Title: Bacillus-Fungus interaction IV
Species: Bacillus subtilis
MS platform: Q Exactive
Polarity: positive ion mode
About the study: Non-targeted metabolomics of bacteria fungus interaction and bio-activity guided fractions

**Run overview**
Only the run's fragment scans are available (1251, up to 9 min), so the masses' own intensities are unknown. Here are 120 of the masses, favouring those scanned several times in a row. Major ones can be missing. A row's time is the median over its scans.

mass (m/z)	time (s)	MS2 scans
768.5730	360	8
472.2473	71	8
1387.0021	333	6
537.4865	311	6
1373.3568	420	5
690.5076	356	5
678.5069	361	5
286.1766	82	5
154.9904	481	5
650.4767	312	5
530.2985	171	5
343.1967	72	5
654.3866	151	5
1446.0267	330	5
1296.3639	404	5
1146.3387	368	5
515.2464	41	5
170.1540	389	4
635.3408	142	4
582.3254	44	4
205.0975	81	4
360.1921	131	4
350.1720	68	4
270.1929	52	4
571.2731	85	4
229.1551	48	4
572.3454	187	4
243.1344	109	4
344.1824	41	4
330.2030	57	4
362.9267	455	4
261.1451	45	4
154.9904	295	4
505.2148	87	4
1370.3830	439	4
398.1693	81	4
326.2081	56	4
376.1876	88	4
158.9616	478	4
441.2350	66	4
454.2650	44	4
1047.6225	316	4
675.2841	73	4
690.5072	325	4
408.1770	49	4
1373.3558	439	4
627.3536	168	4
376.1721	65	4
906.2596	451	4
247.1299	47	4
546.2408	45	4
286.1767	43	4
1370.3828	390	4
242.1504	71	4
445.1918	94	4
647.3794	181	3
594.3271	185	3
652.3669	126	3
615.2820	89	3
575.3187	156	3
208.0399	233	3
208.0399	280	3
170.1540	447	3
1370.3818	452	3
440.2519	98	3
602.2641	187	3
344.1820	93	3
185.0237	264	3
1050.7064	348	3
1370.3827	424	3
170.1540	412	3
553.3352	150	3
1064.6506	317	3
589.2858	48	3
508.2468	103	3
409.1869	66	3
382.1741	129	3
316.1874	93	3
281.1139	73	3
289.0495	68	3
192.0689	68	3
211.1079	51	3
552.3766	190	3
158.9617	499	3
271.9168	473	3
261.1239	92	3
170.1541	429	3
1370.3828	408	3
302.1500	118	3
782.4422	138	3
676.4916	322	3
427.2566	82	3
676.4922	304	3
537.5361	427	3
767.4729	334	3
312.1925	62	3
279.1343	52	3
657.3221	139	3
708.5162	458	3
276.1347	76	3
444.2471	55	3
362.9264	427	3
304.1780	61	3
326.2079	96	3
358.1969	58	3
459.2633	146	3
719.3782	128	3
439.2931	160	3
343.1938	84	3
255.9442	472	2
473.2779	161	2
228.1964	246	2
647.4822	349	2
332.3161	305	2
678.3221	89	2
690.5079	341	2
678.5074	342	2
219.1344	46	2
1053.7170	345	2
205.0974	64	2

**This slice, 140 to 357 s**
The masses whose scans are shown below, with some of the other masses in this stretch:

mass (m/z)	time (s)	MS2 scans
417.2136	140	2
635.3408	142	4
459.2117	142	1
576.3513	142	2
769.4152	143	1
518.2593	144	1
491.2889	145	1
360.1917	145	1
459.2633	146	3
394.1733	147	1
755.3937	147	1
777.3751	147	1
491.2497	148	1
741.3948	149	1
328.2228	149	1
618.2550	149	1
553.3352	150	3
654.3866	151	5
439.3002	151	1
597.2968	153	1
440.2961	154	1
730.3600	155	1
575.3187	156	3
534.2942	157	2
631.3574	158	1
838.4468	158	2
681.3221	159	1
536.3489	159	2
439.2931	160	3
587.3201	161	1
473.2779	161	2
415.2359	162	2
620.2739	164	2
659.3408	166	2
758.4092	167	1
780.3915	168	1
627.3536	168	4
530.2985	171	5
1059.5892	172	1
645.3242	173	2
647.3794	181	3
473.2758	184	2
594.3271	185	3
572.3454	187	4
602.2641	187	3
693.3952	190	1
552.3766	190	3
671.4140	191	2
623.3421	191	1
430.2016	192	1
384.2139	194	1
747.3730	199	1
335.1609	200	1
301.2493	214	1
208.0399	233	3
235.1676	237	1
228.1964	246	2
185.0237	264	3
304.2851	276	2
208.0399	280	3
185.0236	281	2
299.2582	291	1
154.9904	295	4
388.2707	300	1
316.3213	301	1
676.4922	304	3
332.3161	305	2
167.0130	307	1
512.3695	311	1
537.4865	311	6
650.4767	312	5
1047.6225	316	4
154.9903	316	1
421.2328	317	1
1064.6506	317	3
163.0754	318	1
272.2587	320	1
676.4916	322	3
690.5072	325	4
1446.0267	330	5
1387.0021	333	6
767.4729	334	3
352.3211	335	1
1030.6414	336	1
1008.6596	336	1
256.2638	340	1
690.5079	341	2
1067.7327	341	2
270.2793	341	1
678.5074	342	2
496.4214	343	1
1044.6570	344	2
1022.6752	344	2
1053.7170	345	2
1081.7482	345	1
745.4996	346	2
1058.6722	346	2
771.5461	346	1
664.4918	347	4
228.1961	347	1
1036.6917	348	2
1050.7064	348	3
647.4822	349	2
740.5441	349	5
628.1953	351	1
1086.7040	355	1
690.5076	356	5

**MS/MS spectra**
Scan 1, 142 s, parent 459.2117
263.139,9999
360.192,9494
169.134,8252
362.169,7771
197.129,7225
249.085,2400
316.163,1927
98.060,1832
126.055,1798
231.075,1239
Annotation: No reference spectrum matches. No confident formula. By mass alone: 169.134 C9H17N2O+, 126.055 C6H8NO2+, 98.060 C5H8NO+.

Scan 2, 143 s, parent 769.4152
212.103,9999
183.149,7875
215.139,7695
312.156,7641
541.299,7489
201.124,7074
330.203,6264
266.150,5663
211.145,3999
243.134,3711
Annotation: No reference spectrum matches. No confident formula.

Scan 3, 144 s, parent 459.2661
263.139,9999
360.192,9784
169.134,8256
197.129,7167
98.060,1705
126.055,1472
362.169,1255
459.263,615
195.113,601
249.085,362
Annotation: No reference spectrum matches. No confident formula. By mass alone: 169.134 C9H17N2O+, 126.055 C6H8NO2+, 98.060 C5H8NO+.

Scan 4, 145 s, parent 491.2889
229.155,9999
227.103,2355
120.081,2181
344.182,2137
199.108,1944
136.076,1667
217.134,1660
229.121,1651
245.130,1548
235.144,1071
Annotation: Tentative composition C25H39N4O6+. Estimated probability 0.57.
Annotated peaks:
- 344.182: C15H26N3O6+
- 235.144: C13H19N2O2+
- 229.155: C11H21N2O3+
- 229.121: C13H15N3O+•
- 227.103: C10H15N2O4+
- 217.134: C13H17N2O+
- 199.108: C9H15N2O3+
- 136.076: C8H10NO+
- 120.081: C8H10N+

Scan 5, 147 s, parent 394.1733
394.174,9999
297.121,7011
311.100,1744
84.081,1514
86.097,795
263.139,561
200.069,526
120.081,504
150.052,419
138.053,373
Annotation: Ion C20H25N3NaO4+, likely [M+Na]+ of C20H25N3O4; structure open. Estimated probability 0.80.
Annotated peaks:
- 394.174: C20H25N3NaO4+ precursor
- 311.100: C15H16N2NaO4+
- 297.121: C15H18N2NaO3+
- 263.139: C14H19N2O3+
- 200.069: C10H11NNaO2+
- 150.052: C6H9NNaO2+
- 138.053: C5H9NNaO2+
- 120.081: C8H10N+
- 86.097: C5H12N+
- 84.081: C5H10N+

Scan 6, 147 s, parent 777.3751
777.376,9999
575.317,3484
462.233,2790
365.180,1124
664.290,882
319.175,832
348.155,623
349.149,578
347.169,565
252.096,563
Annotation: Ion C33H54N8NaO12+, likely [M+Na]+ of C33H54N8O12; structure open. Estimated probability 0.71.
Annotated peaks:
- 777.376: C33H54N8NaO12+ precursor
- 664.290: C27H43N7NaO11+

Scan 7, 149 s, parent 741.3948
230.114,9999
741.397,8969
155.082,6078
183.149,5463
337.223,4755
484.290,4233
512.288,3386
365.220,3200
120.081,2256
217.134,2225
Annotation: Ion C36H53N8O9+, likely [M+H]+ of C36H52N8O9; structure open. Estimated probability 0.84.
Annotated peaks:
- 741.397: C36H53N8O9+ precursor
- 230.114: C9H16N3O4+
- 217.134: C13H17N2O+
- 183.149: C10H19N2O+
- 155.082: C7H11N2O2+
- 120.081: C8H10N+
Ranked candidates for C36H52N8O9 [M+H]+:
- CCC(C)C(NC(=O)C1CCCN1C(=O)CNC(=O)C1CCCN1C(=O)C(N)Cc1ccccc1)C(=O)N1CCCC1C(=O)NC(CC(N)=O)C(=O)O 0.47
- other 0.53

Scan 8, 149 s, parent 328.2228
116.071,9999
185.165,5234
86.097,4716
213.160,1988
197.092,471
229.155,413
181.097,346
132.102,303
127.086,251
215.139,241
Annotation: Ion C16H30N3O4+, likely [M+H]+ of C16H29N3O4; structure open. Estimated probability 0.97. Likely class: Carboxylic acids and derivatives.
Annotated peaks:
- 229.155: C11H21N2O3+
- 213.160: C11H21N2O2+
- 197.092: C9H13N2O3+
- 185.165: C10H21N2O+
- 116.071: C5H10NO2+
- 86.097: C5H12N+
Ranked candidates for C16H29N3O4 [M+H]+:
- Ile-Val-Pro, CCC(C)C(N)C(=O)NC(C(=O)N1CCCC1C(=O)O)C(C)C 0.10
- Val-Ile-Pro, CCC(C)C(NC(=O)C(N)C(C)C)C(=O)N1CCCC1C(=O)O 0.08
- Leu-Val-Pro, CC(C)CC(N)C(=O)NC(C(=O)N1CCCC1C(=O)O)C(C)C 0.06
- Val-Leu-Pro, CC(C)CC(NC(=O)C(N)C(C)C)C(=O)N1CCCC1C(=O)O 0.04
- other 0.72

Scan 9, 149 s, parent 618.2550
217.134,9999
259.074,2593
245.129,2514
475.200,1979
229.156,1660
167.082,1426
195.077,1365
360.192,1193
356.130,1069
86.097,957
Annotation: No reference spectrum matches. No confident formula. By mass alone: 167.082 C8H11N2O2+, 86.097 C5H12N+.

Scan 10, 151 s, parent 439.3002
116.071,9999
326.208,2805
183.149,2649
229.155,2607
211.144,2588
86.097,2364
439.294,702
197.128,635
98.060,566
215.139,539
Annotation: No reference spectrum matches. Formula candidates: C24H43N2O3S+ 0.14. By mass alone: 116.071 C5H10NO2+, 98.060 C5H8NO+, 86.097 C5H12N+. Often a marker: 86.097 (leucine or isoleucine immonium); isomers are possible.

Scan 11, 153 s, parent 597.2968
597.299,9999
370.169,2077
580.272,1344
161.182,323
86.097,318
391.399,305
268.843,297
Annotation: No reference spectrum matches. Formula candidates: C36H41N2O6+ 0.41. Neutral losses: NH3 to 580.272. By mass alone: 86.097 C5H12N+. Often a marker: 86.097 (leucine or isoleucine immonium); isomers are possible.

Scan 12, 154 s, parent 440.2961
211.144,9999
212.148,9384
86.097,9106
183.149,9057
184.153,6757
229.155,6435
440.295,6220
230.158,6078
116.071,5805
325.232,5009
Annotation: Ion C22H39N4O5+, likely [M+H]+ of C22H38N4O5; structure open. Estimated probability 0.90. Likely class: Polypeptides. What was isolated is the M+1 isotope of that ion.

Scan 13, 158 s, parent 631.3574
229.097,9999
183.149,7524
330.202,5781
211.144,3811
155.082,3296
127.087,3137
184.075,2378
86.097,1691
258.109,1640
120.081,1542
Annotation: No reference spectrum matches. No confident formula. By mass alone: 155.082 C7H11N2O2+, 127.087 C6H11N2O+, 120.081 C8H10N+, 86.097 C5H12N+. Often a marker: 120.081 (phenylalanine immonium); isomers are possible.

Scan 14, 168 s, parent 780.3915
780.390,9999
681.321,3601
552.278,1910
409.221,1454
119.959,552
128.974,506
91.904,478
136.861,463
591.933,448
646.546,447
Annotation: Ion C37H55N7NaO10+, likely [M+Na]+ of C37H55N7O10; structure open. Estimated probability 0.92. Likely class: Carboxylic acids and derivatives. This scan alone may not settle the call.
Annotated peaks:
- 780.390: C37H55N7NaO10+ precursor
- 681.321: C32H46N6NaO9+
Ranked candidates for C37H55N7O10 [M+Na]+:
- CC(NC(=O)C(N)C(C)C)C(=O)N1CCCC1C(=O)NC(Cc1ccccc1)C(=O)N1CCCC1C(=O)NC(CCC(=O)O)C(=O)NC(C(=O)O)C(C)C (in silico) 0.19
- other 0.81

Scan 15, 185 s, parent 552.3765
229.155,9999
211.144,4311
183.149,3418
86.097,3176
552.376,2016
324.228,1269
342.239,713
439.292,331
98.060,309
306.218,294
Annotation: Ion C28H50N5O6+, likely [M+H]+ of C28H49N5O6; structure open. Estimated probability 1.00. Likely class: Carboxylic acids and derivatives.
Annotated peaks:
- 552.376: C28H50N5O6+ precursor
- 342.239: C17H32N3O4+
- 324.228: C17H30N3O3+
- 229.155: C11H21N2O3+
- 211.144: C11H19N2O2+
- 183.149: C10H19N2O+
- 86.097: C5H12N+
Ranked candidates for C28H49N5O6 [M+H]+:
- CC(C)CC(N)C(=O)N1CCCC1C(=O)NC(CC(C)C)C(=O)N1CCCC1C(=O)NC(CC(C)C)C(=O)O 0.33
- CCC(C)C(N)C(=O)N1CCCC1C(=O)NC(C(=O)N1CCCC1C(=O)NC(C(=O)O)C(C)CC)C(C)CC (in silico) 0.10
- other 0.57

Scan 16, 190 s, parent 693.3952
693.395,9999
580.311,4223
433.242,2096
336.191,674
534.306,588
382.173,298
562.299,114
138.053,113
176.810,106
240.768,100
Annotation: Ion C35H54N6NaO7+, likely [M+Na]+ of C35H54N6O7; structure open. Estimated probability 0.99. Likely class: Polypeptides.
Annotated peaks:
- 693.395: C35H54N6NaO7+ precursor
- 580.311: C29H43N5NaO6+
- 336.191: C15H27N3NaO4+
Ranked candidates for C35H54N6O7 [M+Na]+:
- CC(C)CC(NC(=O)C(Cc1ccccc1)NC(=O)C1CCCN1C(=O)C1CCCN1C(=O)C(NC(=O)C(N)C(C)C)C(C)C)C(=O)O 0.45
- CCC(C)C(NC(=O)C(Cc1ccccc1)NC(=O)C1CCCN1C(=O)C1CCCN1C(=O)C(NC(=O)C(N)C(C)C)C(C)C)C(=O)O (in silico) 0.05
- other 0.50

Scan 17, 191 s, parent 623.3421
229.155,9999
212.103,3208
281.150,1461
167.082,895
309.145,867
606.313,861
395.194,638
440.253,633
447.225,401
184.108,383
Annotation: Ion C29H47N6O9+, likely [M+H]+ of C29H46N6O9; structure open. Estimated probability 0.98.
Annotated peaks:
- 606.313: C29H44N5O9+
- 447.225: C22H31N4O6+
- 395.194: C18H27N4O6+
- 281.150: C14H21N2O4+
- 229.155: C11H21N2O3+
- 212.103: C9H14N3O3+
- 167.082: C8H11N2O2+

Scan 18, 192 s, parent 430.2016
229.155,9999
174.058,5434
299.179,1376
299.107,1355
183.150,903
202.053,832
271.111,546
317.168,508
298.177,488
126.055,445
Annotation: Ion C19H32N3O6S+, likely [M+H]+ of C19H31N3O6S; structure open. Estimated probability 0.91. Likely class: Carboxylic acids and derivatives.
Annotated peaks:
- 317.168: C18H25N2OS+
- 299.179: C15H27N2O2S+
- 299.107: C13H19N2O4S+
- 298.177: C14H24N3O4+
- 271.111: C12H19N2O3S+
- 229.155: C11H21N2O3+
- 202.053: C8H12NO3S+
- 183.150: C10H19N2O+
- 174.058: C7H12NO2S+
- 126.055: C6H8NO2+

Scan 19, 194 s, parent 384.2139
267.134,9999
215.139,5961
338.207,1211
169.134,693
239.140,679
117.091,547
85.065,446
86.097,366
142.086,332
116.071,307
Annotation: Ion C18H30N3O6+, likely [M+H]+ of C18H29N3O6; structure open. Estimated probability 0.99.
Annotated peaks:
- 338.207: C17H28N3O4+
- 267.134: C13H19N2O4+
- 239.140: C12H19N2O3+
- 215.139: C10H19N2O3+
- 169.134: C9H17N2O+
- 117.091: C6H13O2+
- 85.065: C5H9O+

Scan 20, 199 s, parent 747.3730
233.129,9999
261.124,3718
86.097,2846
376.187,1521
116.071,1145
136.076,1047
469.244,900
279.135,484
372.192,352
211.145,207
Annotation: Ion C39H51N6O9+, likely [M+H]+ of C39H50N6O9; structure open. Estimated probability 0.86.
Annotated peaks:
- 376.187: C19H26N3O5+
- 261.124: C14H17N2O3+
- 233.129: C13H17N2O2+
- 136.076: C8H10NO+
- 116.071: C5H10NO2+
- 86.097: C5H12N+

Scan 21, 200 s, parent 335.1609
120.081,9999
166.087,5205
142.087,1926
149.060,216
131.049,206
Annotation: Ion C17H23N2O5+, likely [M+H]+ of C17H22N2O5; structure open. Estimated probability 0.99. Likely class: Carboxylic acids and derivatives.
Annotated peaks:
- 166.087: C9H12NO2+
- 142.087: C7H12NO2+
- 120.081: C8H10N+
Ranked candidates for C17H22N2O5 [M+H]+:
- CC(=O)C(=O)NC(C(=O)NC(Cc1ccccc1)C(=O)O)C(C)C (in silico) 0.20
- other 0.80

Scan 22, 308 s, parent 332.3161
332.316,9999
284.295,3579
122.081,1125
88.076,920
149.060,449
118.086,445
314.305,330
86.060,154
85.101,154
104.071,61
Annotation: Tentative composition C19H42NO3+. Estimated probability 0.87.
Annotated peaks:
- 332.316: C19H42NO3+ precursor
- 314.305: C19H40NO2+
- 284.295: C18H38NO+
- 122.081: C4H12NO3+
- 118.086: C5H12NO2+
- 88.076: C4H10NO+
- 86.060: C4H8NO+
- 85.101: C6H13+
Ranked candidates for C19H42NO3 [M]+:
- CCCCCCCCCCCCCCC[N+](O)(CCO)CCO (in silico) 0.14
- other 0.86

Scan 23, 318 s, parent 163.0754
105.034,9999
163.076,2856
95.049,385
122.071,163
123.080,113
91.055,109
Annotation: Ion C10H11O2+, likely [M+H]+ of C10H10O2; structure open. Estimated probability 0.93.
Annotated peaks:
- 163.076: C10H11O2+ precursor
- 105.034: C7H5O+
Ranked candidates for C10H10O2 [M+H]+:
- Benzoylacetone, CC(=O)CC(=O)c1ccccc1 0.37
- Allyl benzoate, C=CCOC(=O)c1ccccc1 0.26
- 1-(7-methoxycyclohepta-1,3,4,6-tetraen-1-yl)ethanone, COC1=CC=C=CC=C1C(C)=O 0.09
- other 0.28

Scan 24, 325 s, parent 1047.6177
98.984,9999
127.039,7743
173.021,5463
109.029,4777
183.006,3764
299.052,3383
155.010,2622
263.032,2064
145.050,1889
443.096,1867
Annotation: Tentative composition C50H96O20P+. Estimated probability 0.70.
Annotated peaks:
- 443.096: C15H24O13P+
- 299.052: C9H16O9P+
- 263.032: C9H12O7P+
- 183.006: C4H8O6P+
- 173.021: C3H10O6P+
- 155.010: C3H8O5P+
- 145.050: C6H9O4+
- 127.039: C6H7O3+
- 109.029: C6H5O2+
- 98.984: H4O4P+

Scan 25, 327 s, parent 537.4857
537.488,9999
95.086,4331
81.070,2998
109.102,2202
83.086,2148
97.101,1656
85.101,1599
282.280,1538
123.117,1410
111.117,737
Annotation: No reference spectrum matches. No confident formula. By mass alone: 123.117 C9H15+, 111.117 C8H15+, 109.102 C8H13+, 97.101 C7H13+, 95.086 C7H11+, 85.101 C6H13+, 83.086 C6H11+, 81.070 C6H9+.

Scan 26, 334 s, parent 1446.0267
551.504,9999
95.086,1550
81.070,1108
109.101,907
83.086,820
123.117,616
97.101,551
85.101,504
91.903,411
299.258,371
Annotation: The ion is C76H151O20P2+. This ion alone may not settle the call. Some main peaks are unassigned, so the spectrum may be mixed.

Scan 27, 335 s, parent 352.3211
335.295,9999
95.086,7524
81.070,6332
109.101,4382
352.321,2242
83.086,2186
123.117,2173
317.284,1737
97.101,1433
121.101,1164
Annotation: Tentatively the lipid FA 22:3 (C22H38O2, [M+NH4]+). Estimated probability 0.55.
Annotated peaks:
- 352.321: C22H42NO2+ precursor
- 335.295: C22H39O2+
- 317.284: C22H37O+
- 123.117: C9H15+
- 121.101: C9H13+
- 109.101: C8H13+
- 97.101: C7H13+
- 95.086: C7H11+
- 83.086: C6H11+
- 81.070: C6H9+

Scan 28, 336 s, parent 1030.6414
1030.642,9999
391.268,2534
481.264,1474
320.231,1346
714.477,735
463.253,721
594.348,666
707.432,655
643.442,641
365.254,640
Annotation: Ion C51H89N7NaO13+, likely [M+Na]+ of C51H89N7O13; structure open. Estimated probability 0.99.
Annotated peaks:
- 1030.642: C51H89N7NaO13+ precursor
- 320.231: C16H31N3NaO2+
Ranked candidates for C51H89N7O13 [M+Na]+:
- Surfactin A, CC(C)CCCCCCCC1CC(=O)NC(CCC(=O)O)C(=O)NC(CC(C)C)C(=O)NC(CC(C)C)C(=O)NC(C(C)C)C(=O)NC(CC(=O)O)C(=O)NC(CC(C)C)C(=O)NC(CC(C)C)C(=O)O1 0.17
- CCC(C)C1NC(=O)C(CC(C)C)NC(=O)C(CC(=O)O)NC(=O)C(C(C)C)NC(=O)C(CC(C)C)NC(=O)C(CC(C)C)NC(=O)C(CCC(=O)O)NC(=O)CC(CCCCCCCC(C)C)OC1=O 0.08
- CCC(C)CCCCCCC1CC(=O)NC(CCC(=O)O)C(=O)NC(CC(C)C)C(=O)NC(CC(C)C)C(=O)NC(C(C)C)C(=O)NC(CC(=O)O)C(=O)NC(CC(C)C)C(=O)NC(CC(C)C)C(=O)O1 0.08
- CCC(C)CCCCCCC1CC(=O)NC(CCC(=O)O)C(=O)NC(CC(C)C)C(=O)NC(CC(C)C)C(=O)NC(C(C)C)C(=O)NC(CC(=O)O)C(=O)NC(CC(C)C)C(=O)NC(C(C)CC)C(=O)O1 0.06
- Gageostatin C, CCC(C)CC(C)CCCC=CC(=O)NC(CCC(=O)O)C(=O)NC(CC(C)C)C(=O)NC(CC(C)C)C(=O)NC(C(=O)NC(CC(=O)O)C(=O)NC(CC(C)C)C(=O)NC(CC(C)C)C(=O)O)C(C)C 0.03
- other 0.58

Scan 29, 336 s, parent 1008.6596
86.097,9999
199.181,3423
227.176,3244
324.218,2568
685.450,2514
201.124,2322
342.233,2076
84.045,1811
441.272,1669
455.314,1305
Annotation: Appears at about the same time as scan 28, and together they fit one molecule, C51H89N7O13, as [M+Na]+ there and [M+H]+ here. That would make the ion C51H90N7O13+.
Annotated peaks:
- 342.233: C26H30+•
- 227.176: C12H23N2O2+
- 201.124: C9H17N2O3+
- 199.181: C11H23N2O+
- 86.097: C5H12N+
- 84.045: C4H6NO+

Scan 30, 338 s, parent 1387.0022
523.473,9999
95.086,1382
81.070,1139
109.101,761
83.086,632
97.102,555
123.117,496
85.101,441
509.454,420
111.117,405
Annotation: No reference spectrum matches. No confident formula. By mass alone: 109.101 C8H13+, 97.102 C7H13+, 95.086 C7H11+, 83.086 C6H11+, 81.070 C6H9+.

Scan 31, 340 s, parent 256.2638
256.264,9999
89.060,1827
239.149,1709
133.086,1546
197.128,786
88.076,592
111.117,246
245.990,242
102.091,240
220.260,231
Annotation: Tentative composition C16H34NO+. Possibly formed in the source.

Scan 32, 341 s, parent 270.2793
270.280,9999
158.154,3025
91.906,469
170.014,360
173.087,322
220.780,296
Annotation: The ion is C17H36NO+. Estimated probability 0.97.
Annotated peaks:
- 270.280: C17H36NO+ precursor
- 158.154: C9H20NO+
Ranked candidates for C17H35NO [M+H]+:
- N-octylnonanamide, CCCCCCCCNC(=O)CCCCCCCC 0.06
- Capsi-amide, CC(=O)NCCCCCCCCCCCCC(C)C 0.04
- other 0.90

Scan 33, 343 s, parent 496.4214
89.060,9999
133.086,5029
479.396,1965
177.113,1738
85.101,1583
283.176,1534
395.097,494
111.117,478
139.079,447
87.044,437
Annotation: [M+NH4]+ of C26H54O7; a weak lead is 3,6,9,12,15,18-Hexaoxadotriacontan-1-ol, CCCCCCCCCCCCCCOCCOCCOCCOCCOCCOCCO or something close to it. Estimated probability 0.59. Likely class: Organooxygen compounds.
Annotated peaks:
- 479.396: C26H55O7+
- 283.176: C12H27O7+
- 111.117: C8H15+
- 87.044: C4H7O2+
- 85.101: C6H13+

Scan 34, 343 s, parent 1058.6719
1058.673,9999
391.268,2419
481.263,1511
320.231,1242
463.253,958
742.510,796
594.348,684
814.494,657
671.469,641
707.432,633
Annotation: Ion C53H93N7NaO13+, likely [M+Na]+ of C53H93N7O13; structure open. Estimated probability 0.98. Likely class: Peptidomimetics.
Annotated peaks:
- 1058.673: C53H93N7NaO13+ precursor
- 320.231: C16H31N3NaO2+

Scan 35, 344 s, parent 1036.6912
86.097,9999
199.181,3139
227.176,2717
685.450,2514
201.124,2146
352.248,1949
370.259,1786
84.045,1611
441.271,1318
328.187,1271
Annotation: Elutes with scan 34, and the two masses fit one molecule, C53H93N7O13, as [M+Na]+ there and [M+H]+ here. That would make the ion C53H94N7O13+.
Annotated peaks:
- 227.176: C12H23N2O2+
- 201.124: C9H17N2O3+
- 199.181: C11H23N2O+
- 86.097: C5H12N+
- 84.045: C4H6NO+

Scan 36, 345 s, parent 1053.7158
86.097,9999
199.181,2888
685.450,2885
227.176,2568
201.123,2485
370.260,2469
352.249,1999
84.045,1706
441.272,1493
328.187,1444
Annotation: Appears at about the same time as scan 34, and the two masses fit one molecule, C53H93N7O13, as [M+Na]+ there and [M+NH4]+ here. [M+NH4]+ of C53H93N7O13; a weak lead is CCCCCCCCCCCCC1CC(=O)NC(CCC(=O)O)C(=O)NC(CC(C)C)C(=O)NC(CC(C)C)C(=O)NC(C(C)C)C(=O)NC(CC(=O)O)C(=O)NC(CC(C)C)C(=O)NC(CC(C)C)C(=O)O1 or something close to it. Estimated probability 0.52. Likely class: Peptidomimetics.
Annotated peaks:
- 328.187: C15H26N3O5+
- 227.176: C12H23N2O2+
- 201.123: C9H17N2O3+
- 199.181: C11H23N2O+
- 86.097: C5H12N+
- 84.045: C4H6NO+
Ranked candidates for C53H93N7O13 [M+NH4]+:
- CCCCCCCCCCCCC1CC(=O)NC(CCC(=O)O)C(=O)NC(CC(C)C)C(=O)NC(CC(C)C)C(=O)NC(C(C)C)C(=O)NC(CC(=O)O)C(=O)NC(CC(C)C)C(=O)NC(CC(C)C)C(=O)O1 0.06
- Surfactin C, CC(C)CCCCCCCCCC1CC(O)=NC(CCC(=O)O)C(O)=NC(CC(C)C)C(O)=NC(CC(C)C)C(O)=NC(C(C)C)C(O)=NC(CC(=O)O)C(O)=NC(CC(C)C)C(O)=NC(CC(C)C)C(=O)O1 0.06
- other 0.88

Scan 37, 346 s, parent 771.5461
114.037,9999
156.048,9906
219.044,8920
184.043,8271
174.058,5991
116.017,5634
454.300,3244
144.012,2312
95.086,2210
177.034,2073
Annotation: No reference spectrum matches. No confident formula. By mass alone: 95.086 C7H11+.

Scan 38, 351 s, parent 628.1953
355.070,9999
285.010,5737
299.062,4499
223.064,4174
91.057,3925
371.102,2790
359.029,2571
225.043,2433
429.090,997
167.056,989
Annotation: Reads as siloxane background ion. Estimated probability 0.95.

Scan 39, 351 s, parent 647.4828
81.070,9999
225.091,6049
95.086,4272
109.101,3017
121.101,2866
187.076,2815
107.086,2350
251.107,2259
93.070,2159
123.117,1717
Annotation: Tentative composition C46H63O2+. Estimated probability 0.58.
Annotated peaks:
- 251.107: C17H15O2+
- 225.091: C15H13O2+
- 187.076: C12H11O2+
- 123.117: C9H15+
- 121.101: C9H13+
- 109.101: C8H13+
- 107.086: C8H11+
- 95.086: C7H11+
- 93.070: C7H9+
- 81.070: C6H9+

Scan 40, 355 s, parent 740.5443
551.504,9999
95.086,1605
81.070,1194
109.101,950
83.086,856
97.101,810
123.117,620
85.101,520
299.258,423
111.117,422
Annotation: Level 3: PG 32:0 | C38H75O10P | [M+NH4]+.
Annotated peaks:
- 551.504: C35H67O4+
- 299.258: C18H35O3+
- 123.117: C9H15+
- 111.117: C8H15+
- 109.101: C8H13+
- 97.101: C7H13+
- 95.086: C7H11+
- 85.101: C6H13+
- 83.086: C6H11+
- 81.070: C6H9+

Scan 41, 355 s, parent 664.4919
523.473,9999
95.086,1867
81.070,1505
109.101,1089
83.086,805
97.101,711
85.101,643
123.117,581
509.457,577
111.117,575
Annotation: Level 3: PE 30:0 | C35H70NO8P | [M+H]+.
Annotated peaks:
- 523.473: C33H63O4+
- 509.457: C32H61O4+
- 123.117: C9H15+
- 111.117: C8H15+
- 109.101: C8H13+
- 97.101: C7H13+
- 95.086: C7H11+
- 85.101: C6H13+
- 83.086: C6H11+
- 81.070: C6H9+

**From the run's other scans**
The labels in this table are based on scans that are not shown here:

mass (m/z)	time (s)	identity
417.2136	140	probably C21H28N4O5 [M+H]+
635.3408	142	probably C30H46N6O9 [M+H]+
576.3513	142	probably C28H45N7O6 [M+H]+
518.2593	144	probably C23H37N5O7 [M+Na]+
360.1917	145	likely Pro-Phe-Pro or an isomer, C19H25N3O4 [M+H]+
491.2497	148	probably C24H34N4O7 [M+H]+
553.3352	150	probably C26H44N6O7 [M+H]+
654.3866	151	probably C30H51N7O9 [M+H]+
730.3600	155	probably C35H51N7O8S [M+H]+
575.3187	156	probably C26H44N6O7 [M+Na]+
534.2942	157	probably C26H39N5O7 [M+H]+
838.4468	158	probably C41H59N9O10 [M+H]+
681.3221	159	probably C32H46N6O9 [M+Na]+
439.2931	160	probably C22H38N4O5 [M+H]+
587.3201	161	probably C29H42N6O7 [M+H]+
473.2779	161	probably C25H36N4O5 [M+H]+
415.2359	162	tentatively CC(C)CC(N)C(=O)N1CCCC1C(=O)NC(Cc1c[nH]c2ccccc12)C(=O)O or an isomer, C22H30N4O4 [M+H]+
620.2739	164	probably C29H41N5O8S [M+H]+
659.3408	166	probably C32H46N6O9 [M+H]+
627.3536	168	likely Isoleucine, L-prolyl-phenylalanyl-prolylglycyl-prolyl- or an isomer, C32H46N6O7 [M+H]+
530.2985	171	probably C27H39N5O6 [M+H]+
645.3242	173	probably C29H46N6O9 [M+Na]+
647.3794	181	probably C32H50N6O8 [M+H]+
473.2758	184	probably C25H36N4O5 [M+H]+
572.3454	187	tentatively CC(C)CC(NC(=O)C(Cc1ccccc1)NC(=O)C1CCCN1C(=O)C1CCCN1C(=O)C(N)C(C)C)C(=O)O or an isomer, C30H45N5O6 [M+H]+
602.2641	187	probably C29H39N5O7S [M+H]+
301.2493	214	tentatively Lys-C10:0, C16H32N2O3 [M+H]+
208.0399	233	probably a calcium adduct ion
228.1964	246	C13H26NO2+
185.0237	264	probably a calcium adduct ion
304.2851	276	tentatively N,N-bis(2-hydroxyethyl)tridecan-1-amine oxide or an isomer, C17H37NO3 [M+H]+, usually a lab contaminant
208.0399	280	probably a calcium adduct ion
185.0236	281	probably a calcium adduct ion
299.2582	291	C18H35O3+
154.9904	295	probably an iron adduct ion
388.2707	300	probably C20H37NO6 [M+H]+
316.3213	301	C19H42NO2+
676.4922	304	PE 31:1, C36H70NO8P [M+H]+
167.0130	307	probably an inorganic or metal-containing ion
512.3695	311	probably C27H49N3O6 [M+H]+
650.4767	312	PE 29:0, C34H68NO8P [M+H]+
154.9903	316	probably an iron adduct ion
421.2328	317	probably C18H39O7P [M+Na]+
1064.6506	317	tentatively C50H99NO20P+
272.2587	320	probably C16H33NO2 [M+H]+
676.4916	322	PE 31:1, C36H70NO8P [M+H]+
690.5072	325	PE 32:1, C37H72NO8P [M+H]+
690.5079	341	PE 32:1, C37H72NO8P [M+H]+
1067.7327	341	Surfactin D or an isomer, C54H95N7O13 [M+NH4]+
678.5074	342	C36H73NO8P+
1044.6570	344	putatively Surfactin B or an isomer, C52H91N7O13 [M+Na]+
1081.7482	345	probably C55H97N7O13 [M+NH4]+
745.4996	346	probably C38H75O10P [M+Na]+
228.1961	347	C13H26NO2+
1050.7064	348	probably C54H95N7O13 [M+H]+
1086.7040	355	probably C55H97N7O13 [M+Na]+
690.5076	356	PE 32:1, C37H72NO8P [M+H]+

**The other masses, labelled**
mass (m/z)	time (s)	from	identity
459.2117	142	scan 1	no label
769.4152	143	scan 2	no label
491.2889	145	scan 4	tentatively C25H39N4O6+
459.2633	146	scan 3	no label
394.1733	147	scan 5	probably C20H25N3O4 [M+Na]+
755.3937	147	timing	probably [M+H]+ of the molecule that gives 777.3751 (C33H54N8O12)
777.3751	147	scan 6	probably C33H54N8O12 [M+Na]+
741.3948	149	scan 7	probably C36H52N8O9 [M+H]+
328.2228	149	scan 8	probably C16H29N3O4 [M+H]+
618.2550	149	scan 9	no label
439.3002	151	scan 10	no label
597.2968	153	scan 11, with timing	probably [M+2Na-H]+ of the molecule that gives 553.3352 (C26H44N6O7)
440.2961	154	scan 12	perhaps an isotope peak of C22H39N4O5+
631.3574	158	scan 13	no label
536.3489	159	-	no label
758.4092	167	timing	probably [M+H]+ of the molecule that gives 780.3915 (C37H55N7O10)
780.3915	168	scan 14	probably C37H55N7O10 [M+Na]+
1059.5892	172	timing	probably [2M+H]+ of the molecule that gives 530.2985 (C27H39N5O6)
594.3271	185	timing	probably [M+Na]+ of the molecule that gives 572.3454 (C30H45N5O6)
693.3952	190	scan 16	probably C35H54N6O7 [M+Na]+
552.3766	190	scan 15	probably C28H49N5O6 [M+H]+
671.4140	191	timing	probably [M+H]+ of the molecule that gives 693.3952 (C35H54N6O7)
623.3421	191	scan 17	probably C29H46N6O9 [M+H]+
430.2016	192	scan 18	probably C19H31N3O6S [M+H]+
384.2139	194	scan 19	probably C18H29N3O6 [M+H]+
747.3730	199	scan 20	probably C39H50N6O9 [M+H]+
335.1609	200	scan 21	probably C17H22N2O5 [M+H]+
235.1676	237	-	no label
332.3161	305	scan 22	tentatively C19H42NO3+
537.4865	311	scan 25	no label
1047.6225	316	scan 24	tentatively C50H96O20P+
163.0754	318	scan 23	probably C10H10O2 [M+H]+
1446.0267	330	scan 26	probably C76H151O20P2+ (the spectrum may be mixed)
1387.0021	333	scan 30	no label
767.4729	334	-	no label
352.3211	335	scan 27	tentatively FA 22:3, C22H38O2 [M+NH4]+
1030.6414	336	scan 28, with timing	probably [M+Na]+ of the molecule that gives 1008.6596 (C51H89N7O13)
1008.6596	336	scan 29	probably C51H89N7O13 [M+H]+
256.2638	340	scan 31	tentatively C16H34NO+
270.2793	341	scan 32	C17H36NO+
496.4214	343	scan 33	tentatively 3,6,9,12,15,18-Hexaoxadotriacontan-1-ol or an isomer, C26H54O7 [M+NH4]+, usually a lab contaminant
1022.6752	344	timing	probably [M+H]+ of the molecule that gives 1044.6570 (putatively Surfactin B or an isomer)
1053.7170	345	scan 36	tentatively CCCCCCCCCCCCC1CC(=O)NC(CCC(=O)O)C(=O)NC(CC(C)C)C(=O)NC(CC(C)C)C(=O)NC(C(C)C)C(=O)NC(CC(=O)O)C(=O)NC(CC(C)C)C(=O)NC(CC(C)C)C(=O)O1 or an isomer, C53H93N7O13 [M+NH4]+
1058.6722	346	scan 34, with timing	probably [M+Na]+ of the molecule that gives 1053.7170 (C53H93N7O13)
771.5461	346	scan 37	no label
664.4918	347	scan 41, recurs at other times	PE 30:0, C35H70NO8P [M+H]+ (perhaps background, or a peak's tail)
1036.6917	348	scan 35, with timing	probably [M+H]+ of the molecule that gives 1053.7170 (C53H93N7O13)
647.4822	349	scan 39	tentatively C46H63O2+
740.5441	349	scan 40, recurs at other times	PG 32:0 or its isomer BMP, C38H75O10P [M+NH4]+ (perhaps background, or a peak's tail)
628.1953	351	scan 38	probably a siloxane background ion

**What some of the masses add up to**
- At 147 s, 2 masses probably come from one molecule, C33H54N8O12: 777.3751 [M+Na]+ and 755.3937 [M+H]+.
- At 150 s, 2 masses probably come from one molecule, C26H44N6O7: 553.3352 [M+H]+ and 597.2968 [M+2Na-H]+.
- At 168 s, 2 masses probably come from one molecule, C37H55N7O10: 780.3915 [M+Na]+ and 758.4092 [M+H]+.
- At 171 s, 2 masses probably come from one molecule, C27H39N5O6: 530.2985 [M+H]+ and 1059.5892 [2M+H]+.
- At 187 s, 2 masses probably come from one molecule, tentatively CC(C)CC(NC(=O)C(Cc1ccccc1)NC(=O)C1CCCN1C(=O)C1CCCN1C(=O)C(N)C(C)C)C(=O)O or an isomer (C30H45N5O6): 572.3454 [M+H]+ and 594.3271 [M+Na]+.
- At 190 s, 2 masses probably come from one molecule, C35H54N6O7: 693.3952 [M+Na]+ and 671.4140 [M+H]+.
- At 336 s, 2 masses probably come from one molecule, C51H89N7O13: 1008.6596 [M+H]+ and 1030.6414 [M+Na]+.
- At 344 s, 2 masses probably come from one molecule, putatively Surfactin B or an isomer (C52H91N7O13): 1044.6570 [M+Na]+ and 1022.6752 [M+H]+.
- At 345 s, 3 masses probably come from one molecule, tentatively CCCCCCCCCCCCC1CC(=O)NC(CCC(=O)O)C(=O)NC(CC(C)C)C(=O)NC(CC(C)C)C(=O)NC(C(C)C)C(=O)NC(CC(=O)O)C(=O)NC(CC(C)C)C(=O)NC(CC(C)C)C(=O)O1 or an isomer (C53H93N7O13): 1053.7170 [M+NH4]+, 1036.6917 [M+H]+ and 1058.6722 [M+Na]+.